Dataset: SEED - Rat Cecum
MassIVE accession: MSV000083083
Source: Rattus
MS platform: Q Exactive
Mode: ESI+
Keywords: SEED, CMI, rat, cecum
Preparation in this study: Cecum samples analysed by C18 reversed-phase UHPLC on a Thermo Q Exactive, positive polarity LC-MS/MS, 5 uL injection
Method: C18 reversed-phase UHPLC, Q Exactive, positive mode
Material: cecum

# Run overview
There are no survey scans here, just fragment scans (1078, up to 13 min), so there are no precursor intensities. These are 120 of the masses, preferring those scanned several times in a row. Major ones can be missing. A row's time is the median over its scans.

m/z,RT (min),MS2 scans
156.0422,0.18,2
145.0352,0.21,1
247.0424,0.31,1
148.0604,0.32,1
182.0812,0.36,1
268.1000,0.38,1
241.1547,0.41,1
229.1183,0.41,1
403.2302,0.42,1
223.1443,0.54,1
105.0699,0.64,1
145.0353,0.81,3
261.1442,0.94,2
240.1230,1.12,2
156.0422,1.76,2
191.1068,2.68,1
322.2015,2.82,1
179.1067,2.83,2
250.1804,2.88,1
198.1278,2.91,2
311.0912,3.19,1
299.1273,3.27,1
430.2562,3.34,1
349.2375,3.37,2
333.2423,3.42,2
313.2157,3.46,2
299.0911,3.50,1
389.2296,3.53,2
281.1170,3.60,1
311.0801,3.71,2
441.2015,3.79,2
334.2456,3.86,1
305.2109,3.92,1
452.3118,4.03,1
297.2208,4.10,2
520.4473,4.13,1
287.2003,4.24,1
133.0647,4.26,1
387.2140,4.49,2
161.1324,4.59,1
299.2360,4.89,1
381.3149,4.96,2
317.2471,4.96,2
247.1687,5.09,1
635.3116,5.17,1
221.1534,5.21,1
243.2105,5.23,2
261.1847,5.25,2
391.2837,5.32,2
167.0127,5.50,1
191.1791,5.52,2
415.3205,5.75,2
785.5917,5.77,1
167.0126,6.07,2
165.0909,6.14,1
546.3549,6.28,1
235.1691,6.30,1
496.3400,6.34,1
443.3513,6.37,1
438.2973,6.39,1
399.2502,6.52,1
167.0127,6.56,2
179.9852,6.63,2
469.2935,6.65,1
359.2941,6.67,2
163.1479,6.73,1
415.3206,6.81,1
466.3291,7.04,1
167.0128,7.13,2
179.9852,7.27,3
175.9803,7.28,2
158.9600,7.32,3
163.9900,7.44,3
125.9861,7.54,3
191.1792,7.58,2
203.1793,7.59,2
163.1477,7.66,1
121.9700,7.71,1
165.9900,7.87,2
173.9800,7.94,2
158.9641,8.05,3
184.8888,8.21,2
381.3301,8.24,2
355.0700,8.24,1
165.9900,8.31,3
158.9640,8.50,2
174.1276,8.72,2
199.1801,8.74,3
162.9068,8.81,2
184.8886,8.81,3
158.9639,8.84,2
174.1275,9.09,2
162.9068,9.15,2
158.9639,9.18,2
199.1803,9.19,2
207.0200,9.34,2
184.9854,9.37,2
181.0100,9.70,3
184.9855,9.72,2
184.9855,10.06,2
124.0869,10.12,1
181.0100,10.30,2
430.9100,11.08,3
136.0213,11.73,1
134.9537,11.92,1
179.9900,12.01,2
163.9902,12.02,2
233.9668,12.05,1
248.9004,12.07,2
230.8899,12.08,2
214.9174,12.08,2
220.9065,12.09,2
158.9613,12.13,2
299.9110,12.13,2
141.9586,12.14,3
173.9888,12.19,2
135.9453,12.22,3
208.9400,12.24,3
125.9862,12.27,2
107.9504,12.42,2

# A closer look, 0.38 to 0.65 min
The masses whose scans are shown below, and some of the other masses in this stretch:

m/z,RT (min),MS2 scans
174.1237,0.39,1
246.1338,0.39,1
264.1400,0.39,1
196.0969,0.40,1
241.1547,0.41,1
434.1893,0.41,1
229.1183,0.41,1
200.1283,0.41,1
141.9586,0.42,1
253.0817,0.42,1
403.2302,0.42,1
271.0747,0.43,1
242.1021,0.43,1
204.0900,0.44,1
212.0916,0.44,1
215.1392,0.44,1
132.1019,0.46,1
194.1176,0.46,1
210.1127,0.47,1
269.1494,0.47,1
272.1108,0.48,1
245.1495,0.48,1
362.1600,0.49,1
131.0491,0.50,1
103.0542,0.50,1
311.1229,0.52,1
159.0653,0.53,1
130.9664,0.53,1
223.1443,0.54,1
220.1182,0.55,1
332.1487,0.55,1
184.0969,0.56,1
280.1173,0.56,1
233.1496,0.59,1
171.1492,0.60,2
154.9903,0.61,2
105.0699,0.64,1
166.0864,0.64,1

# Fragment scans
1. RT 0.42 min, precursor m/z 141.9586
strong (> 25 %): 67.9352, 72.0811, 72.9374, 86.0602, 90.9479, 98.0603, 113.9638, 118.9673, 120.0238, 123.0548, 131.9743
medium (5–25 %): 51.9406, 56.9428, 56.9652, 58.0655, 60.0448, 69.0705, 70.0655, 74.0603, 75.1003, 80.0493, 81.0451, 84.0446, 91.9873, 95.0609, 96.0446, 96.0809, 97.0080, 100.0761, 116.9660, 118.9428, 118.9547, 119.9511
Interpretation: Likely iron adduct ion: FeC3H4NO2+. This scan alone may not settle the call. Estimated probability 0.94.

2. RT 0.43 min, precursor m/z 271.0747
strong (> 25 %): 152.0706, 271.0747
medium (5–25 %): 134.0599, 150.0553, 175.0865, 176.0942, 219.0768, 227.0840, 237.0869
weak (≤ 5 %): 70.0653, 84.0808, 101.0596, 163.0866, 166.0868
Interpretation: Losses from the precursor: H2S to 237.0869, CO2 to 227.0840. [M+H]+ of C11H14N2O4S; best candidate, uncertain: Cc1ncc(CO)c(C2NC(C(=O)O)CS2)c1O. Estimated probability 0.54.
Candidates for C11H14N2O4S [M+H]+, with the chance of each: Cc1ncc(CO)c(C2NC(C(=O)O)CS2)c1O: 0.54; Cc1ncc(CO)c(C=NC(CS)C(=O)O)c1O (in silico): 0.07; something else: 0.39

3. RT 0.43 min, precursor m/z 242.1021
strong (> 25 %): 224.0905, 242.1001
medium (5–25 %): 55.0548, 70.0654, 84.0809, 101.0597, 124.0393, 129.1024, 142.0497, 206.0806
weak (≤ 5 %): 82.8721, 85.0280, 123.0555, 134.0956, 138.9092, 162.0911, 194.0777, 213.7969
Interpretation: Losses from the precursor: H2O to 224.0905. Small ions: 142.0497 C6H8NO3+, 124.0393 C6H6NO2+, 101.0597 C5H9O2+, 84.0809 C5H10N+, 70.0654 C4H8N+.

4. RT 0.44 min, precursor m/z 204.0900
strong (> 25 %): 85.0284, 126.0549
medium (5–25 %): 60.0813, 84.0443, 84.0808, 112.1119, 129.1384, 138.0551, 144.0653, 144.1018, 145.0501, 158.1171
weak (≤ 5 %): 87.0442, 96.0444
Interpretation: Small ions: 138.0551 C7H8NO2+, 112.1119 C7H14N+, 84.0808 C5H10N+, 84.0443 C4H6NO+, 60.0813 C3H10N+. Often a marker: 84.0443 (glutamate or glutamine fragment); isomers are possible.

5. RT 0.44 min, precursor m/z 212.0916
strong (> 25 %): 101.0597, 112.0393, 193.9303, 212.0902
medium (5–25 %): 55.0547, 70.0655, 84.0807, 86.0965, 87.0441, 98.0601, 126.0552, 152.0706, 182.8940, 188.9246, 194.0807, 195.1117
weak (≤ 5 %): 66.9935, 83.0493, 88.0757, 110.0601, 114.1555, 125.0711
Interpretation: Losses from the precursor: H2O to 194.0807, C2H4O2 to 152.0706, C5H7NO3 to 83.0493. C10H14NO4+; most likely C10H13NO4 as [M+H]+. No structure assigned. Estimated probability 0.82.

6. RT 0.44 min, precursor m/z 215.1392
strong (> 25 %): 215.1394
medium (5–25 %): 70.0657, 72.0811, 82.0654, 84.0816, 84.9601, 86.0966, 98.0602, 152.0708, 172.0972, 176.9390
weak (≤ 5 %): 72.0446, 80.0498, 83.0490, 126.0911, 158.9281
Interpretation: Losses from the precursor: C5H7NO3 to 86.0966. Ion formula probably C10H19N2O3+. Estimated probability 0.71.
Candidates for C10H18N2O3 [M+H]+, with the chance of each: H-Pro-Val-OH, CC(C)C(NC(=O)C1CCCN1)C(=O)O: 0.11; something else: 0.89

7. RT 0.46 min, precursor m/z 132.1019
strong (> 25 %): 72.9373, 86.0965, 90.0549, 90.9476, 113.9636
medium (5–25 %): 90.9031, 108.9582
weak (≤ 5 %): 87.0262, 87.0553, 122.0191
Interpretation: Losses from the precursor: C3H6 to 90.0549, CH2O2 to 86.0965. C6H14NO2+; most likely C6H13NO2 as [M+H]+. No structure assigned.

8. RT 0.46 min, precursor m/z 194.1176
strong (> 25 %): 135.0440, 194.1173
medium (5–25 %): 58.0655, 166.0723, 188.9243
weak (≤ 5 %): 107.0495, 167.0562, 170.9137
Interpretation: Losses from the precursor: C3H9N to 135.0440. C11H16NO2+; most likely C11H16NO2 as [M]+. No structure assigned. Estimated probability 0.82.
Candidates for C11H16NO2 [M]+, with the chance of each: (4-carboxyphenyl)methyl-trimethylazanium, C[N+](C)(C)Cc1ccc(C(=O)O)cc1: 0.54; (3-carboxyphenyl)methyl-trimethylazanium, C[N+](C)(C)Cc1cccc(C(=O)O)c1: 0.03; something else: 0.43

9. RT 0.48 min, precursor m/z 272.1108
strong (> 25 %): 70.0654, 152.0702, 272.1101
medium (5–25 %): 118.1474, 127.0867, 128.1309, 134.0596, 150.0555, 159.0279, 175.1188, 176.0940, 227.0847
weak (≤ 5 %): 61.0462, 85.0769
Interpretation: Small ions: 152.0702 C8H10NO2+, 134.0596 C8H8NO+, 127.0867 C6H11N2O+, 70.0654 C4H8N+. Often a marker: 70.0654 (proline immonium); isomers are possible.

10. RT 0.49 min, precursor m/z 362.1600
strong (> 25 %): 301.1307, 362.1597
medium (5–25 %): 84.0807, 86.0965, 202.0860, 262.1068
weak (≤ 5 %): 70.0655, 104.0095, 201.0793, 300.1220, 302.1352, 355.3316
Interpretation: Small ions: 86.0965 C5H12N+, 84.0807 C5H10N+, 70.0655 C4H8N+. Often a marker: 86.0965 (leucine or isoleucine immonium), 84.0807 (lysine or pipecolate immonium); isomers are possible. Ranked ion formulas (unconfirmed): C19H24NO6+, score 0.79.

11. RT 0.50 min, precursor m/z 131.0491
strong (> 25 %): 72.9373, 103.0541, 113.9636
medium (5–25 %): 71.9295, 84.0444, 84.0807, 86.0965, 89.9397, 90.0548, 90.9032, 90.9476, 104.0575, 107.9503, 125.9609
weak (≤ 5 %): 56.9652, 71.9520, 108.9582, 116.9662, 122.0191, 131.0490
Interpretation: Losses from the precursor: CO to 103.0541. Small ions: 103.0541 C8H7+, 84.0807 C5H10N+.

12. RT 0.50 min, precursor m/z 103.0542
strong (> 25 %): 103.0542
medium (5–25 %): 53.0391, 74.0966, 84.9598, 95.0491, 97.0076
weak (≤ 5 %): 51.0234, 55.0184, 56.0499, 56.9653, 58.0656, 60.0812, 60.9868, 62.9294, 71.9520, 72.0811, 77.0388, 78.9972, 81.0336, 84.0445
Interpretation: The ion is C8H7+. This scan alone may not settle the call.

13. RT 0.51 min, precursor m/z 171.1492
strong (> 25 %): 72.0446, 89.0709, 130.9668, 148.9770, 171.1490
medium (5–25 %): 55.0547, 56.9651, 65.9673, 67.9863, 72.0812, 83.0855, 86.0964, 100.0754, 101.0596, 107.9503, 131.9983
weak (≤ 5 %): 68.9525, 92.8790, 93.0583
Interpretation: [M+H]+ of C9H18N2O; best candidate, uncertain: 3-Cyclohexyl-1,1-dimethylurea, CN(C)C(=O)NC1CCCCC1. Estimated probability 0.57.
Candidates for C9H18N2O [M+H]+, with the chance of each: 3-Cyclohexyl-1,1-dimethylurea, CN(C)C(=O)NC1CCCCC1: 0.57; something else: 0.43

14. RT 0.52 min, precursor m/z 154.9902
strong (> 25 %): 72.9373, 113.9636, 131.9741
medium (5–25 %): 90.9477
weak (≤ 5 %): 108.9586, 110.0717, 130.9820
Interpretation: Reads as inorganic or metal-containing ion. Estimated probability 0.80.

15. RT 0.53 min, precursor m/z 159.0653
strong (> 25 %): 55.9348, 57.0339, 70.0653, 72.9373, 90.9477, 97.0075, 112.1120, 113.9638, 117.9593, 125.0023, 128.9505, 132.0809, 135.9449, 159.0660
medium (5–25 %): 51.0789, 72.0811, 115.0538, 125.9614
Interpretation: Reads as inorganic or metal-containing ion. This scan alone may not settle the call. Estimated probability 0.78.

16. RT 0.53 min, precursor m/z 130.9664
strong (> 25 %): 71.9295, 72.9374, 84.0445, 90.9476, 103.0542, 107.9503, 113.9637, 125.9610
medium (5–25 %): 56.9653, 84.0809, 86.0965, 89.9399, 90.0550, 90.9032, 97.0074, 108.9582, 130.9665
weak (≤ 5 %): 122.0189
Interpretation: Likely iron adduct ion: FeC2H5NO2+. Estimated probability 0.97.

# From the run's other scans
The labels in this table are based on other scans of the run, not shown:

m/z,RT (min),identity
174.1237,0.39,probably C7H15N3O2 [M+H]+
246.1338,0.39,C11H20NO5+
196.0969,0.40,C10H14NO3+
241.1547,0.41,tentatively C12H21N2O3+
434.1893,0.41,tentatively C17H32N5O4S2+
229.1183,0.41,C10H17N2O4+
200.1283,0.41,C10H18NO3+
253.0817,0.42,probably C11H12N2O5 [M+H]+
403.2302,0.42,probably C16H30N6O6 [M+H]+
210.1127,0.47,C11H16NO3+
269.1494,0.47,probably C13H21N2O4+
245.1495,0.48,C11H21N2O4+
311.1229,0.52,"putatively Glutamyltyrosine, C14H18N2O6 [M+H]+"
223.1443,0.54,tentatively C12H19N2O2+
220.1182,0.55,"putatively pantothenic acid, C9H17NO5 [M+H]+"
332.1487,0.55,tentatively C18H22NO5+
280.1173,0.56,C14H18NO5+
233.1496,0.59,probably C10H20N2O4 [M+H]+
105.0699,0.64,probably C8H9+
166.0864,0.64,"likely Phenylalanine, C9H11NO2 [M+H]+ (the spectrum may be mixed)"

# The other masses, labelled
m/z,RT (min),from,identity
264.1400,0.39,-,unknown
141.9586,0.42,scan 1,probably an iron adduct ion
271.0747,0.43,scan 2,"tentatively Cc1ncc(CO)c(C2NC(C(=O)O)CS2)c1O, C11H14N2O4S [M+H]+"
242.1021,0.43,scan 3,unknown
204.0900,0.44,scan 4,unknown
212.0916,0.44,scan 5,probably C10H13NO4 [M+H]+
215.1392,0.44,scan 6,tentatively C10H19N2O3+
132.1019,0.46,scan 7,probably C6H13NO2 [M+H]+
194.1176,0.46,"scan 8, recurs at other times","probably C11H16NO2 [M]+ (perhaps background, or a peak's tail)"
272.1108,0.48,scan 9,unknown
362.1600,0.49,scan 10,unknown
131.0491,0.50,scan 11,unknown
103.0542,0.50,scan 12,probably C8H7+
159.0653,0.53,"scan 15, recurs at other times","probably an inorganic or metal-containing ion (perhaps background, or a peak's tail)"
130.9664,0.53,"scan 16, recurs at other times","probably an iron adduct ion (perhaps background, or a peak's tail)"
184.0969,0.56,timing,probably [M+H-2H2O]+ of the molecule that gives 220.1182 (putatively pantothenic acid)
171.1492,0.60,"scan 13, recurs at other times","tentatively 3-Cyclohexyl-1,1-dimethylurea, C9H18N2O [M+H]+ (perhaps background, or a peak's tail)"
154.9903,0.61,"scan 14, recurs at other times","probably an inorganic or metal-containing ion (perhaps background, or a peak's tail)"

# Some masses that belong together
- At 0.55 min, 2 masses probably come from one molecule, putatively pantothenic acid (C9H17NO5): 220.1182 [M+H]+ and 184.0969 [M+H-2H2O]+.